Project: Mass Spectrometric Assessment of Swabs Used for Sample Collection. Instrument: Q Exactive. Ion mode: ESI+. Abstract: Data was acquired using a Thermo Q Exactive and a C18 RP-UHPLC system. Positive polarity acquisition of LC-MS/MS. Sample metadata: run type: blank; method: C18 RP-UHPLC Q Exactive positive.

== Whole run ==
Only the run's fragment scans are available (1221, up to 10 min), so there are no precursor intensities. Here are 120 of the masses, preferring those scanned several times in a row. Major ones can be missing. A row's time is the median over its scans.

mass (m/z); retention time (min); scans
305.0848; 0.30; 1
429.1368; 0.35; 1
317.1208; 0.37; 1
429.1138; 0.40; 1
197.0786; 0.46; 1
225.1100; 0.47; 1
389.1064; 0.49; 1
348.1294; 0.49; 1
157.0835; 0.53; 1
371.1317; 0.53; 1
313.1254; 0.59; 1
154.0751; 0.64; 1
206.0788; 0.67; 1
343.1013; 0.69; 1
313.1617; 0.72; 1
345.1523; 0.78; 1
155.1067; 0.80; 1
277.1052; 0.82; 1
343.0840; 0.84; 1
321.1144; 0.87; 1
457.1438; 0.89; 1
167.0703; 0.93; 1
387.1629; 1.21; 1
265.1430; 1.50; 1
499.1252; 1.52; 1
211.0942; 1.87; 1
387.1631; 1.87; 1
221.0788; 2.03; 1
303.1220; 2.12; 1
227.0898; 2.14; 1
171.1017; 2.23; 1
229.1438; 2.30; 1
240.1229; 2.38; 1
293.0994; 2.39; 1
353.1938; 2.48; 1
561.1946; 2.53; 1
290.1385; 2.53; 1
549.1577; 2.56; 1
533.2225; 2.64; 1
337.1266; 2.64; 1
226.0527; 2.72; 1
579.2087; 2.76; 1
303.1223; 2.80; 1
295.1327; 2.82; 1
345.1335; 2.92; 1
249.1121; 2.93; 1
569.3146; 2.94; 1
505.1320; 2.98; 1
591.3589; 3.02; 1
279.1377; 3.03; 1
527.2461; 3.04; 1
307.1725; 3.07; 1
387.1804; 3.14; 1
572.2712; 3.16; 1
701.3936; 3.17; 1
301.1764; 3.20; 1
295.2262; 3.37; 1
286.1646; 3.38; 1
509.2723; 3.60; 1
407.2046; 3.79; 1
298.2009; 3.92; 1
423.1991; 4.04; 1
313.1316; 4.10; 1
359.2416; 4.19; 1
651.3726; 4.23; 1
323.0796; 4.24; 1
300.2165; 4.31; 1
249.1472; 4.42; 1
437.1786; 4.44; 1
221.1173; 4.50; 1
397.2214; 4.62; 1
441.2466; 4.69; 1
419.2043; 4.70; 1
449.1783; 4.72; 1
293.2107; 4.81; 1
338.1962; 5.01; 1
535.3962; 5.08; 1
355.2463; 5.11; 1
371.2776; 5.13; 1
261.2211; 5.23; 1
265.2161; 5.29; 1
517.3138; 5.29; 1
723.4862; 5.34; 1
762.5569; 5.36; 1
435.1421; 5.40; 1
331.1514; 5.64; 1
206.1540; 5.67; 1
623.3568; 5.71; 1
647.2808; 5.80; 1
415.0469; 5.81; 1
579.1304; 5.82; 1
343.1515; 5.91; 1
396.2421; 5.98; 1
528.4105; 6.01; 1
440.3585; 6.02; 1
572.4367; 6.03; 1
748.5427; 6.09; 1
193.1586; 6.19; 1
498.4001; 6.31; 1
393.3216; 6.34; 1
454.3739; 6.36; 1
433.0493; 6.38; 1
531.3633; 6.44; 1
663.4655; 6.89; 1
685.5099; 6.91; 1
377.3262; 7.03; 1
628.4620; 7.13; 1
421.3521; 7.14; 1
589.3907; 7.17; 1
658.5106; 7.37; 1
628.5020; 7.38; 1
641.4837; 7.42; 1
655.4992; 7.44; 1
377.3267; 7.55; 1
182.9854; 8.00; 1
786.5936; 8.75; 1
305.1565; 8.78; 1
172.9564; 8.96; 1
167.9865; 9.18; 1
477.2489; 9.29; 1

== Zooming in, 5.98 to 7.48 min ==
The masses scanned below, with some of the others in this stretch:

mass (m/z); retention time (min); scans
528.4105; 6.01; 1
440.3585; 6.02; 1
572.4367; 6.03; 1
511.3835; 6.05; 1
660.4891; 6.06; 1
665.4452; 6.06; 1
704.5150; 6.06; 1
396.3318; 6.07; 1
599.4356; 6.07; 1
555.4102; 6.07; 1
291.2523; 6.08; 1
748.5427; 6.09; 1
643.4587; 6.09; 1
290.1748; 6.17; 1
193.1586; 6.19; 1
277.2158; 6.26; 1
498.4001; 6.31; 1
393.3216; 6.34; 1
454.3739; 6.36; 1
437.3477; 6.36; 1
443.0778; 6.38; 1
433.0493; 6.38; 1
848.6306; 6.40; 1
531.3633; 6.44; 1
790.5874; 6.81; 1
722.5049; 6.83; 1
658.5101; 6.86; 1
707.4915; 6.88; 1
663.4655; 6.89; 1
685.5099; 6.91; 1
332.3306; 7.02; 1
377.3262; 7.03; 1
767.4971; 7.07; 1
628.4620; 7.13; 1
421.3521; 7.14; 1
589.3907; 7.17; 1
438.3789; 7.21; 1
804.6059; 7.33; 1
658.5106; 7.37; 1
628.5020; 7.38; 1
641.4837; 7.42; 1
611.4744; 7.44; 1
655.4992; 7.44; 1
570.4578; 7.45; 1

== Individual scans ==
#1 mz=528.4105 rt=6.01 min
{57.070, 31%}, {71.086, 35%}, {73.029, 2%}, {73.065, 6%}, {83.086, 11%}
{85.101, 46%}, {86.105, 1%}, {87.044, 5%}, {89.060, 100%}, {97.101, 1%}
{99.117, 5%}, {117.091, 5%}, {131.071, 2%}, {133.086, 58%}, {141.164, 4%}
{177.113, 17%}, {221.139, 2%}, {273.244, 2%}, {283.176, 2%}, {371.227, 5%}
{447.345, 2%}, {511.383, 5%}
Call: [M+NH4]+ of C26H54O9; probably CCCCCCCCCCOCCOCCOCCOCCOCCOCCOCCOCCO or a near isomer. Confidence 0.71. Class: Organooxygen compounds.
Annotated peaks: 57.070: C4H9+; 71.086: C5H11+; 73.065: C4H9O+; 83.086: C6H11+; 85.101: C6H13+; 87.044: C4H7O2+; 89.060: C4H9O2+; 99.117: C7H15+; 117.091: C6H13O2+; 133.086: C6H13O3+; 141.164: C10H21+; 177.113: C8H17O4+; 371.227: C16H35O9+; 511.383: C26H55O9+

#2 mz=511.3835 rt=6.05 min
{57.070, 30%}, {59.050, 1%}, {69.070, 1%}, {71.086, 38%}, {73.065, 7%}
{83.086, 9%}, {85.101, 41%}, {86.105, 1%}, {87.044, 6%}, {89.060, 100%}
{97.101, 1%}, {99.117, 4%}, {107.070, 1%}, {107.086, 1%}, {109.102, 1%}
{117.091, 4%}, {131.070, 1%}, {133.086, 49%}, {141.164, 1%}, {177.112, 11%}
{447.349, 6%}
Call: Comes out with scan 1, and the two masses fit one molecule, C26H54O9, as [M+NH4]+ there and [M+H]+ here. [M+H]+ of C26H54O9; a weak lead is CCCCCCCCCCOCCOCCOCCOCCOCCOCCOCCOCCO or something close to it. Confidence 0.62. Class: Organooxygen compounds.
Annotated peaks: 57.070: C4H9+; 71.086: C5H11+; 73.065: C4H9O+; 83.086: C6H11+; 85.101: C6H13+; 87.044: C4H7O2+; 89.060: C4H9O2+; 99.117: C7H15+; 117.091: C6H13O2+; 133.086: C6H13O3+; 177.112: C8H17O4+

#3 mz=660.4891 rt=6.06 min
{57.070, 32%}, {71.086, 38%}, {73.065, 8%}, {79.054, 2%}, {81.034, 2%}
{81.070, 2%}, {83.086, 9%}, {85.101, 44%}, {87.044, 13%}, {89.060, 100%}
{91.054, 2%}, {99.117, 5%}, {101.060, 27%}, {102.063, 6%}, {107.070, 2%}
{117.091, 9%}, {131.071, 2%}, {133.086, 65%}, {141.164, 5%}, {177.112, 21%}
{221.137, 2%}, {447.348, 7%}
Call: [M+NH4]+ of C32H66O12; a weak lead is CCCCCCCCCCOCCOCCOCCOCCOCCOCCOCCOCCOCCOCCOCCO or something close to it. Confidence 0.60. Class: Organooxygen compounds.
Annotated peaks: 57.070: C4H9+; 71.086: C5H11+; 73.065: C4H9O+; 83.086: C6H11+; 85.101: C6H13+; 87.044: C4H7O2+; 89.060: C4H9O2+; 99.117: C7H15+; 101.060: C5H9O2+; 117.091: C6H13O2+; 133.086: C6H13O3+; 141.164: C10H21+; 177.112: C8H17O4+

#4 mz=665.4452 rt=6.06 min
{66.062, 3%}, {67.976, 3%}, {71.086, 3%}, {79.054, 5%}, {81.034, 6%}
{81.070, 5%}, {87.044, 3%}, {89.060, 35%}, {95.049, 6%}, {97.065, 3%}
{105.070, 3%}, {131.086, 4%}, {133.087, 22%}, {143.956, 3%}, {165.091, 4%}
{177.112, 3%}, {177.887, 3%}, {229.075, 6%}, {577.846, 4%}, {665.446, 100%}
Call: Appears at about the same time as scan 3, and together they fit one molecule, C32H66O12, as [M+NH4]+ there and [M+Na]+ here. The ion is then C32H66NaO12+.
Annotated peaks: 71.086: C5H11+; 79.054: C6H7+; 81.034: C5H5O+; 81.070: C6H9+; 87.044: C4H7O2+; 89.060: C4H9O2+; 95.049: C6H7O+; 97.065: C6H9O+; 105.070: C8H9+; 131.086: C10H11+; 133.087: C6H13O3+; 165.091: C10H13O2+; 177.112: C8H17O4+; 665.446: C32H66NaO12+ precursor

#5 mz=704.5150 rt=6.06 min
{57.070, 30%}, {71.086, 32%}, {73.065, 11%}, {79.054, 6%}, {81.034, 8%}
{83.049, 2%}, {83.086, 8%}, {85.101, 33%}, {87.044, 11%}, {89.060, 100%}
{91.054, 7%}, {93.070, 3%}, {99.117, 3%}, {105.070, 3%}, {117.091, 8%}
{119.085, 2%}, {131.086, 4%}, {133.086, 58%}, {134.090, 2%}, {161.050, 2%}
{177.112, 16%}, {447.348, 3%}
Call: [M+NH4]+ of C34H70O13; a weak lead is CCCCCCCCCCOCCOCCOCCOCCOCCOCCOCCOCCOCCOCCOCCOCCO or something close to it. Confidence 0.57. Class: Organooxygen compounds.
Annotated peaks: 57.070: C4H9+; 71.086: C5H11+; 73.065: C4H9O+; 79.054: C6H7+; 81.034: C5H5O+; 83.086: C6H11+; 85.101: C6H13+; 87.044: C4H7O2+; 89.060: C4H9O2+; 91.054: C7H7+; 117.091: C6H13O2+; 133.086: C6H13O3+; 177.112: C8H17O4+

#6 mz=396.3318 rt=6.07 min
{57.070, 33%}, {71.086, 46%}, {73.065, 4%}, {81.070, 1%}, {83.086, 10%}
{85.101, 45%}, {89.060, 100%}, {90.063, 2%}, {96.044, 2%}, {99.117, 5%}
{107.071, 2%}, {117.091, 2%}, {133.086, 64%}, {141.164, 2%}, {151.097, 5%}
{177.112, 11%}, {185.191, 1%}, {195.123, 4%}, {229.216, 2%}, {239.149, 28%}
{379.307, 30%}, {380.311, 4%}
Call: [M+NH4]+ of C20H42O6; a weak lead is 2-[2-[2-[2-(2-decoxyethoxy)ethoxy]ethoxy]ethoxy]ethanol, CCCCCCCCCCOCCOCCOCCOCCOCCO or something close to it. Confidence 0.53. Class: Organooxygen compounds.
Annotated peaks: 57.070: C4H9+; 71.086: C5H11+; 83.086: C6H11+; 85.101: C6H13+; 89.060: C4H9O2+; 99.117: C7H15+; 133.086: C6H13O3+; 151.097: C6H15O4+; 177.112: C8H17O4+; 239.149: C10H23O6+; 379.307: C20H43O6+

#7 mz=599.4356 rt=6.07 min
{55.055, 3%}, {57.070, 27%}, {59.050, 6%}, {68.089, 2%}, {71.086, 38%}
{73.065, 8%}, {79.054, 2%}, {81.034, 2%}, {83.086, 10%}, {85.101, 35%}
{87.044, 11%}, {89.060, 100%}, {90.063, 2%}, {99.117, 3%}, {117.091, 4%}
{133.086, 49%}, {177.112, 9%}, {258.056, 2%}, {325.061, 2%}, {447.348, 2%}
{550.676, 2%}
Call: [M+H]+ of C30H62O11; a weak lead is CCCCCCCCCCOCCOCCOCCOCCOCCOCCOCCOCCOCCOCCO or something close to it. Confidence 0.60. Class: Organooxygen compounds.
Annotated peaks: 57.070: C4H9+; 59.050: C3H7O+; 71.086: C5H11+; 73.065: C4H9O+; 83.086: C6H11+; 85.101: C6H13+; 87.044: C4H7O2+; 89.060: C4H9O2+; 133.086: C6H13O3+; 177.112: C8H17O4+

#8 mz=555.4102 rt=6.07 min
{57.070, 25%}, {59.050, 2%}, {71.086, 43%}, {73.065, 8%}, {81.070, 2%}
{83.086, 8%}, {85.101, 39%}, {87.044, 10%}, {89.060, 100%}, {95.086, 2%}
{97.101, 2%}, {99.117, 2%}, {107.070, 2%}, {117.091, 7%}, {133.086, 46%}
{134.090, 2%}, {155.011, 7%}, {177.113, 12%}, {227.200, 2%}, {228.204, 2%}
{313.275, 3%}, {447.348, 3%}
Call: [M+H]+ of C28H58O10; a weak lead is CCCCCCCCCCOCCOCCOCCOCCOCCOCCOCCOCCOCCO or something close to it. Confidence 0.52. Class: Organooxygen compounds.
Annotated peaks: 57.070: C4H9+; 71.086: C5H11+; 73.065: C4H9O+; 83.086: C6H11+; 85.101: C6H13+; 87.044: C4H7O2+; 89.060: C4H9O2+; 117.091: C6H13O2+; 133.086: C6H13O3+; 177.113: C8H17O4+

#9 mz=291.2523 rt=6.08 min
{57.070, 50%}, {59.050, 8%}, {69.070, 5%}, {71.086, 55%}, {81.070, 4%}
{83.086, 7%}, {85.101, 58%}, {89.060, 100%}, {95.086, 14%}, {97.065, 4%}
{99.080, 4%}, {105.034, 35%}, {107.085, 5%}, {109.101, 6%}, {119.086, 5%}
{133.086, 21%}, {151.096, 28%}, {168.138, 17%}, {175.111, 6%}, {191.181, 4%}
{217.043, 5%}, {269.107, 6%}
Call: [M+H]+ of C16H34O4; a weak lead is 2-[2-(2-decoxyethoxy)ethoxy]ethanol, CCCCCCCCCCOCCOCCOCCO or something close to it. Confidence 0.70.
Annotated peaks: 57.070: C4H9+; 59.050: C3H7O+; 69.070: C5H9+; 71.086: C5H11+; 81.070: C6H9+; 83.086: C6H11+; 85.101: C6H13+; 95.086: C7H11+; 107.085: C8H11+; 109.101: C8H13+; 119.086: C9H11+; 151.096: C6H15O4+

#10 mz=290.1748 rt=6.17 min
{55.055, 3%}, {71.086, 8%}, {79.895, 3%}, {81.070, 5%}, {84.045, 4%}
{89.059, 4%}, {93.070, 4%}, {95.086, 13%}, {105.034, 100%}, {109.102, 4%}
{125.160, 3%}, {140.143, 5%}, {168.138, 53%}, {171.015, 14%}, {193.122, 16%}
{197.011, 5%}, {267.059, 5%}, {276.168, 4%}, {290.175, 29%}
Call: The ion is C17H24NO3+. Confidence 0.99. Class: Benzene and substituted derivatives.
Annotated peaks: 71.086: C5H11+; 81.070: C6H9+; 84.045: C4H6NO+; 95.086: C7H11+; 105.034: C7H5O+; 140.143: C9H18N+; 168.138: C10H18NO+; 193.122: C12H17O2+; 290.175: C17H24NO3+ precursor

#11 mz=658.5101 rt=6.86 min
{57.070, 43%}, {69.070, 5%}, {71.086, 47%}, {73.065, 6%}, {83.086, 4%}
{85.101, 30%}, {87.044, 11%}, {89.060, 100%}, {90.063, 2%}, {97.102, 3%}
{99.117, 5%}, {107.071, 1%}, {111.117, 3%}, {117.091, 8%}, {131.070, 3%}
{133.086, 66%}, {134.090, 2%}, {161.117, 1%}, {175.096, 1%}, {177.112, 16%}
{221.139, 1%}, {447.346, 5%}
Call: [M+NH4]+ of C33H68O11; a weak lead is C13-Alcohol-10-ethoxylate, CCCCCCCCCCCCCOCCOCCOCCOCCOCCOCCOCCOCCOCCOCCO or something close to it. Confidence 0.53. Class: Organooxygen compounds.
Annotated peaks: 57.070: C4H9+; 69.070: C5H9+; 71.086: C5H11+; 73.065: C4H9O+; 85.101: C6H13+; 87.044: C4H7O2+; 89.060: C4H9O2+; 99.117: C7H15+; 117.091: C6H13O2+; 133.086: C6H13O3+; 177.112: C8H17O4+
Ranked candidates for C33H68O11 [M+NH4]+: C13-Alcohol-10-ethoxylate, CCCCCCCCCCCCCOCCOCCOCCOCCOCCOCCOCCOCCOCCOCCO 0.38; CC(C)CCCCCCCCCCOCCOCCOCCOCCOCCOCCOCCOCCOCCOCCO 0.04; something else 0.58

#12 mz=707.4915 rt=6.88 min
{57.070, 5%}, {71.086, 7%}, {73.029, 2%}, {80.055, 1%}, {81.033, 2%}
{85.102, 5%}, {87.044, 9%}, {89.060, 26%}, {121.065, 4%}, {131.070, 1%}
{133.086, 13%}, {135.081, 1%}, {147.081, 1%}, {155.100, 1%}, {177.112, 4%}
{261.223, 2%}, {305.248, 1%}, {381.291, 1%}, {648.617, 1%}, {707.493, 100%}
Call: Ion C35H72NaO12+, likely [M+Na]+ of C35H72O12; structure open. Confidence 0.90. Class: Organooxygen compounds. Another ion of the same compound would help confirm this.
Annotated peaks: 57.070: C4H9+; 71.086: C5H11+; 73.029: C3H5O2+; 81.033: C5H5O+; 85.102: C6H13+; 87.044: C4H7O2+; 89.060: C4H9O2+; 121.065: C8H9O+; 131.070: C6H11O3+; 133.086: C6H13O3+; 135.081: C9H11O+; 147.081: C10H11O+; 177.112: C8H17O4+; 261.223: C18H29O+; 305.248: C20H33O2+; 707.493: C35H72NaO12+ precursor

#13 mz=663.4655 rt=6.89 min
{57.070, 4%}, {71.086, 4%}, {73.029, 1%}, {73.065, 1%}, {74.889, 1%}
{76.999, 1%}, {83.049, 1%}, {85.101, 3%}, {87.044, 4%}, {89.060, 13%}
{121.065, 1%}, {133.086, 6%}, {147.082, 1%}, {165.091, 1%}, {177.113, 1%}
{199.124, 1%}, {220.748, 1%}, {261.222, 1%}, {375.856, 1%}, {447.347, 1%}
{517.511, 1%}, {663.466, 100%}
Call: Elutes with scan 11, and together they fit one molecule, C33H68O11, as [M+NH4]+ there and [M+Na]+ here. That would make the ion C33H68NaO11+.
Annotated peaks: 57.070: C4H9+; 71.086: C5H11+; 73.029: C3H5O2+; 73.065: C4H9O+; 83.049: C5H7O+; 85.101: C6H13+; 87.044: C4H7O2+; 89.060: C4H9O2+; 121.065: C8H9O+; 133.086: C6H13O3+; 165.091: C10H13O2+; 177.113: C8H17O4+; 261.222: C18H29O+; 663.466: C33H68NaO11+ precursor

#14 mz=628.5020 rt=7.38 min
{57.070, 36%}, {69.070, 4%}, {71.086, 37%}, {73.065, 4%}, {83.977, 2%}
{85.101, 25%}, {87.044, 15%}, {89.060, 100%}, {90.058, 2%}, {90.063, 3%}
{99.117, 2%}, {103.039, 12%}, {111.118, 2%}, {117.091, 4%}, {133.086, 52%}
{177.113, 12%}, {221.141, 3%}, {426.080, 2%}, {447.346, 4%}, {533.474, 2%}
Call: Ion C32H70NO10+, likely [M+NH4]+ of C32H66O10; structure open. Confidence 0.96. Class: Organooxygen compounds.
Annotated peaks: 57.070: C4H9+; 71.086: C5H11+; 85.101: C6H13+; 87.044: C4H7O2+; 89.060: C4H9O2+; 103.039: C4H7O3+; 133.086: C6H13O3+; 177.113: C8H17O4+
Ranked candidates for C32H66O10 [M+NH4]+: CCCCCCCCCCCCCCOCCOCCOCCOCCOCCOCCOCCOCCOCCO 0.50; something else 0.50

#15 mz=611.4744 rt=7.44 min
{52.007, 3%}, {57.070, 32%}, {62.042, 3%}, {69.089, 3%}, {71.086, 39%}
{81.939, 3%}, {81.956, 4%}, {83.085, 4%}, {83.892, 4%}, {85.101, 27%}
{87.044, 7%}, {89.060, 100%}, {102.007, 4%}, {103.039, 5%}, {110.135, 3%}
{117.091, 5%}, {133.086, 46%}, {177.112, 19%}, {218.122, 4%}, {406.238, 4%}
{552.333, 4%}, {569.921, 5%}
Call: Comes out with scan 14, and together they fit one molecule, C32H66O10, as [M+NH4]+ there and [M+H]+ here. [M+H]+ of C32H66O10; a weak lead is CCCCCCCCCCCCCCOCCOCCOCCOCCOCCOCCOCCOCCOCCO or something close to it. Confidence 0.55.
Annotated peaks: 57.070: C4H9+; 71.086: C5H11+; 85.101: C6H13+; 87.044: C4H7O2+; 89.060: C4H9O2+; 103.039: C4H7O3+; 117.091: C6H13O2+; 133.086: C6H13O3+; 177.112: C8H17O4+

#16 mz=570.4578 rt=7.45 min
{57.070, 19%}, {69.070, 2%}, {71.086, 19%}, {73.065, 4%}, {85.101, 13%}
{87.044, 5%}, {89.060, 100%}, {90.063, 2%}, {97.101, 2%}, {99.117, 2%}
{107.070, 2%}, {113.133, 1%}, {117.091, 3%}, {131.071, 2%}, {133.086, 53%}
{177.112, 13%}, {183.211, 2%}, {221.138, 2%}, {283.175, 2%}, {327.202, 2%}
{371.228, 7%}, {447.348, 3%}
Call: Level 3: related to the [M+NH4]+ ion of Polidocanol, CCCCCCCCCCCCOCCOCCOCCOCCOCCOCCOCCOCCOCCO, with -CH2O (-30.0106 Da). Likely C29H60O9, observed as [M+NH4]+. The link is tentative.
Annotated peaks: 57.070: C4H9+; 69.070: C5H9+; 71.086: C5H11+; 73.065: C4H9O+; 85.101: C6H13+; 87.044: C4H7O2+; 89.060: C4H9O2+; 97.101: C7H13+; 99.117: C7H15+; 107.070: C4H11O3+; 113.133: C8H17+; 117.091: C6H13O2+; 131.071: C6H11O3+; 133.086: C6H13O3+; 177.112: C8H17O4+; 183.211: C13H27+; 221.138: C10H21O5+; 283.175: C12H27O7+; 327.202: C14H31O8+

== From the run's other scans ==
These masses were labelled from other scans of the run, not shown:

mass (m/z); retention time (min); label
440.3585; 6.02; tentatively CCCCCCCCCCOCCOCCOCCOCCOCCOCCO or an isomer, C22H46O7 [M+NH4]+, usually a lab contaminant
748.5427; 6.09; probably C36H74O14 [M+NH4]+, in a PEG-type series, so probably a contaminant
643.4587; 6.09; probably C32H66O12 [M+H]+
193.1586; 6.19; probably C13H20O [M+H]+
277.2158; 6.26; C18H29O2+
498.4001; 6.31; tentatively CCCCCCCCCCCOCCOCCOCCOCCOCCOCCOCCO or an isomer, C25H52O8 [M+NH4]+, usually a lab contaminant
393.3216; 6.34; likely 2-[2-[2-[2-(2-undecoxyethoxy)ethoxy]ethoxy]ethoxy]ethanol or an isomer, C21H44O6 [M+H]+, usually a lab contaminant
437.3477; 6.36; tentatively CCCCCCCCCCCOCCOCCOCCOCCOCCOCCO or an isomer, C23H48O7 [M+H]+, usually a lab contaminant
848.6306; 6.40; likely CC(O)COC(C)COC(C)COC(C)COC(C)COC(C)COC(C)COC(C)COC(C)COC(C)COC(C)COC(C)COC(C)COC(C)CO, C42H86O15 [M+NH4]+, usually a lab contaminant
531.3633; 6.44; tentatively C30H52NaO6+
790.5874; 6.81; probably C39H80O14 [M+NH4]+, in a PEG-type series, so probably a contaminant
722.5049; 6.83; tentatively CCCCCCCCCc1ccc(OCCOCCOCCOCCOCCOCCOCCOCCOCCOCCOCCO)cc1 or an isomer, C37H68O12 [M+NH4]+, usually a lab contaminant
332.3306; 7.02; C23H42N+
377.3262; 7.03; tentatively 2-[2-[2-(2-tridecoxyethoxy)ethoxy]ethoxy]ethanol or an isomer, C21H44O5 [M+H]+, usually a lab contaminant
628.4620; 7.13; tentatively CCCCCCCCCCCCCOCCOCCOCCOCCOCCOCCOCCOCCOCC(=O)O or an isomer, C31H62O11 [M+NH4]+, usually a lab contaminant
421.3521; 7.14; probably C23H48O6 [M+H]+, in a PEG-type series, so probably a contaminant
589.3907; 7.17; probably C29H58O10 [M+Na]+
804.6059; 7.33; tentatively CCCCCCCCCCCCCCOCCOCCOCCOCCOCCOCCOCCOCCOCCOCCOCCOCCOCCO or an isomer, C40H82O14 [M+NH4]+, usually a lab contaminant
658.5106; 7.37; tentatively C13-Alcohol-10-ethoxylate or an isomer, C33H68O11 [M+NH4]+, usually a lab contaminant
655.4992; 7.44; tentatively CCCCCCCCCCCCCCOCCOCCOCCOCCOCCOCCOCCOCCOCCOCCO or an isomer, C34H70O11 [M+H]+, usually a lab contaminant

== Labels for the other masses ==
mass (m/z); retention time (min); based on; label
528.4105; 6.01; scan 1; likely CCCCCCCCCCOCCOCCOCCOCCOCCOCCOCCOCCO or an isomer, C26H54O9 [M+NH4]+, usually a lab contaminant
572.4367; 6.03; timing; probably [M+NH4]+ of the molecule that gives 555.4102 (tentatively CCCCCCCCCCOCCOCCOCCOCCOCCOCCOCCOCCOCCO or an isomer), usually a lab contaminant
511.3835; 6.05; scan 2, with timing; probably [M+H]+ of the molecule that gives 528.4105 (likely CCCCCCCCCCOCCOCCOCCOCCOCCOCCOCCOCCO or an isomer), usually a lab contaminant
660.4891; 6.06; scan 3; tentatively CCCCCCCCCCOCCOCCOCCOCCOCCOCCOCCOCCOCCOCCOCCO or an isomer, C32H66O12 [M+NH4]+, usually a lab contaminant
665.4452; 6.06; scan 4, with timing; probably [M+Na]+ of the molecule that gives 660.4891 (tentatively CCCCCCCCCCOCCOCCOCCOCCOCCOCCOCCOCCOCCOCCOCCO or an isomer), usually a lab contaminant
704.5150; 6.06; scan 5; tentatively CCCCCCCCCCOCCOCCOCCOCCOCCOCCOCCOCCOCCOCCOCCOCCO or an isomer, C34H70O13 [M+NH4]+, usually a lab contaminant
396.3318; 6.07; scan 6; tentatively 2-[2-[2-[2-(2-decoxyethoxy)ethoxy]ethoxy]ethoxy]ethanol or an isomer, C20H42O6 [M+NH4]+, usually a lab contaminant
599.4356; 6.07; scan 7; tentatively CCCCCCCCCCOCCOCCOCCOCCOCCOCCOCCOCCOCCOCCO or an isomer, C30H62O11 [M+H]+, usually a lab contaminant
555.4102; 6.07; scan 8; tentatively CCCCCCCCCCOCCOCCOCCOCCOCCOCCOCCOCCOCCO or an isomer, C28H58O10 [M+H]+, usually a lab contaminant
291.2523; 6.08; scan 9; tentatively 2-[2-(2-decoxyethoxy)ethoxy]ethanol or an isomer, C16H34O4 [M+H]+, usually a lab contaminant
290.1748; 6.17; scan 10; C17H24NO3+
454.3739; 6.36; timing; probably [M+NH4]+ of the molecule that gives 437.3477 (tentatively CCCCCCCCCCCOCCOCCOCCOCCOCCOCCO or an isomer), usually a lab contaminant
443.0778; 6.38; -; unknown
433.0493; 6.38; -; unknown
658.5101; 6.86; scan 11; tentatively C13-Alcohol-10-ethoxylate or an isomer, C33H68O11 [M+NH4]+, usually a lab contaminant
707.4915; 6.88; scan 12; probably C35H72O12 [M+Na]+
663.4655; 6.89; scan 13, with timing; probably [M+Na]+ of the molecule that gives 658.5101 (tentatively C13-Alcohol-10-ethoxylate or an isomer), usually a lab contaminant
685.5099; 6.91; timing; probably [M+H]+ of the molecule that gives 707.4915 (C35H72O12)
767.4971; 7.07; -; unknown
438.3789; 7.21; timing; probably [M+NH4]+ of the molecule that gives 421.3521 (C23H48O6), in a PEG-type series, so probably a contaminant
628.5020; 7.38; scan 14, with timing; probably [M+NH4]+ of the molecule that gives 611.4744 (tentatively CCCCCCCCCCCCCCOCCOCCOCCOCCOCCOCCOCCOCCOCCO or an isomer), usually a lab contaminant
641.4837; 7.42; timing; probably [M+H]+ of the molecule that gives 658.5106 (tentatively C13-Alcohol-10-ethoxylate or an isomer), usually a lab contaminant
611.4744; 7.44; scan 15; tentatively CCCCCCCCCCCCCCOCCOCCOCCOCCOCCOCCOCCOCCOCCO or an isomer, C32H66O10 [M+H]+, usually a lab contaminant
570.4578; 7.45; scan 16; probably C29H60O9 [M+NH4]+

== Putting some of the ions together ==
- At 6.01 min, 2 masses probably come from one molecule, likely CCCCCCCCCCOCCOCCOCCOCCOCCOCCOCCOCCO or an isomer (C26H54O9), usually a lab contaminant: 528.4105 [M+NH4]+ and 511.3835 [M+H]+.
- At 6.06 min, 2 masses probably come from one molecule, tentatively CCCCCCCCCCOCCOCCOCCOCCOCCOCCOCCOCCOCCOCCOCCO or an isomer (C32H66O12), usually a lab contaminant: 660.4891 [M+NH4]+ and 665.4452 [M+Na]+.
- At 6.07 min, 2 masses probably come from one molecule, tentatively CCCCCCCCCCOCCOCCOCCOCCOCCOCCOCCOCCOCCO or an isomer (C28H58O10), usually a lab contaminant: 555.4102 [M+H]+ and 572.4367 [M+NH4]+.
- At 6.36 min, 2 masses probably come from one molecule, tentatively CCCCCCCCCCCOCCOCCOCCOCCOCCOCCO or an isomer (C23H48O7), usually a lab contaminant: 437.3477 [M+H]+ and 454.3739 [M+NH4]+.
- At 6.86 min, 2 masses probably come from one molecule, tentatively C13-Alcohol-10-ethoxylate or an isomer (C33H68O11), usually a lab contaminant: 658.5101 [M+NH4]+ and 663.4655 [M+Na]+.
- At 6.88 min, 2 masses probably come from one molecule, C35H72O12: 707.4915 [M+Na]+ and 685.5099 [M+H]+.
- At 7.14 min, 2 masses probably come from one molecule, C23H48O6, in a PEG-type series, so probably a contaminant: 421.3521 [M+H]+ and 438.3789 [M+NH4]+.
- At 7.37 min, 2 masses probably come from one molecule, tentatively C13-Alcohol-10-ethoxylate or an isomer (C33H68O11), usually a lab contaminant: 658.5106 [M+NH4]+ and 641.4837 [M+H]+.
- At 7.44 min, 2 masses probably come from one molecule, tentatively CCCCCCCCCCCCCCOCCOCCOCCOCCOCCOCCOCCOCCOCCO or an isomer (C32H66O10), usually a lab contaminant: 611.4744 [M+H]+ and 628.5020 [M+NH4]+.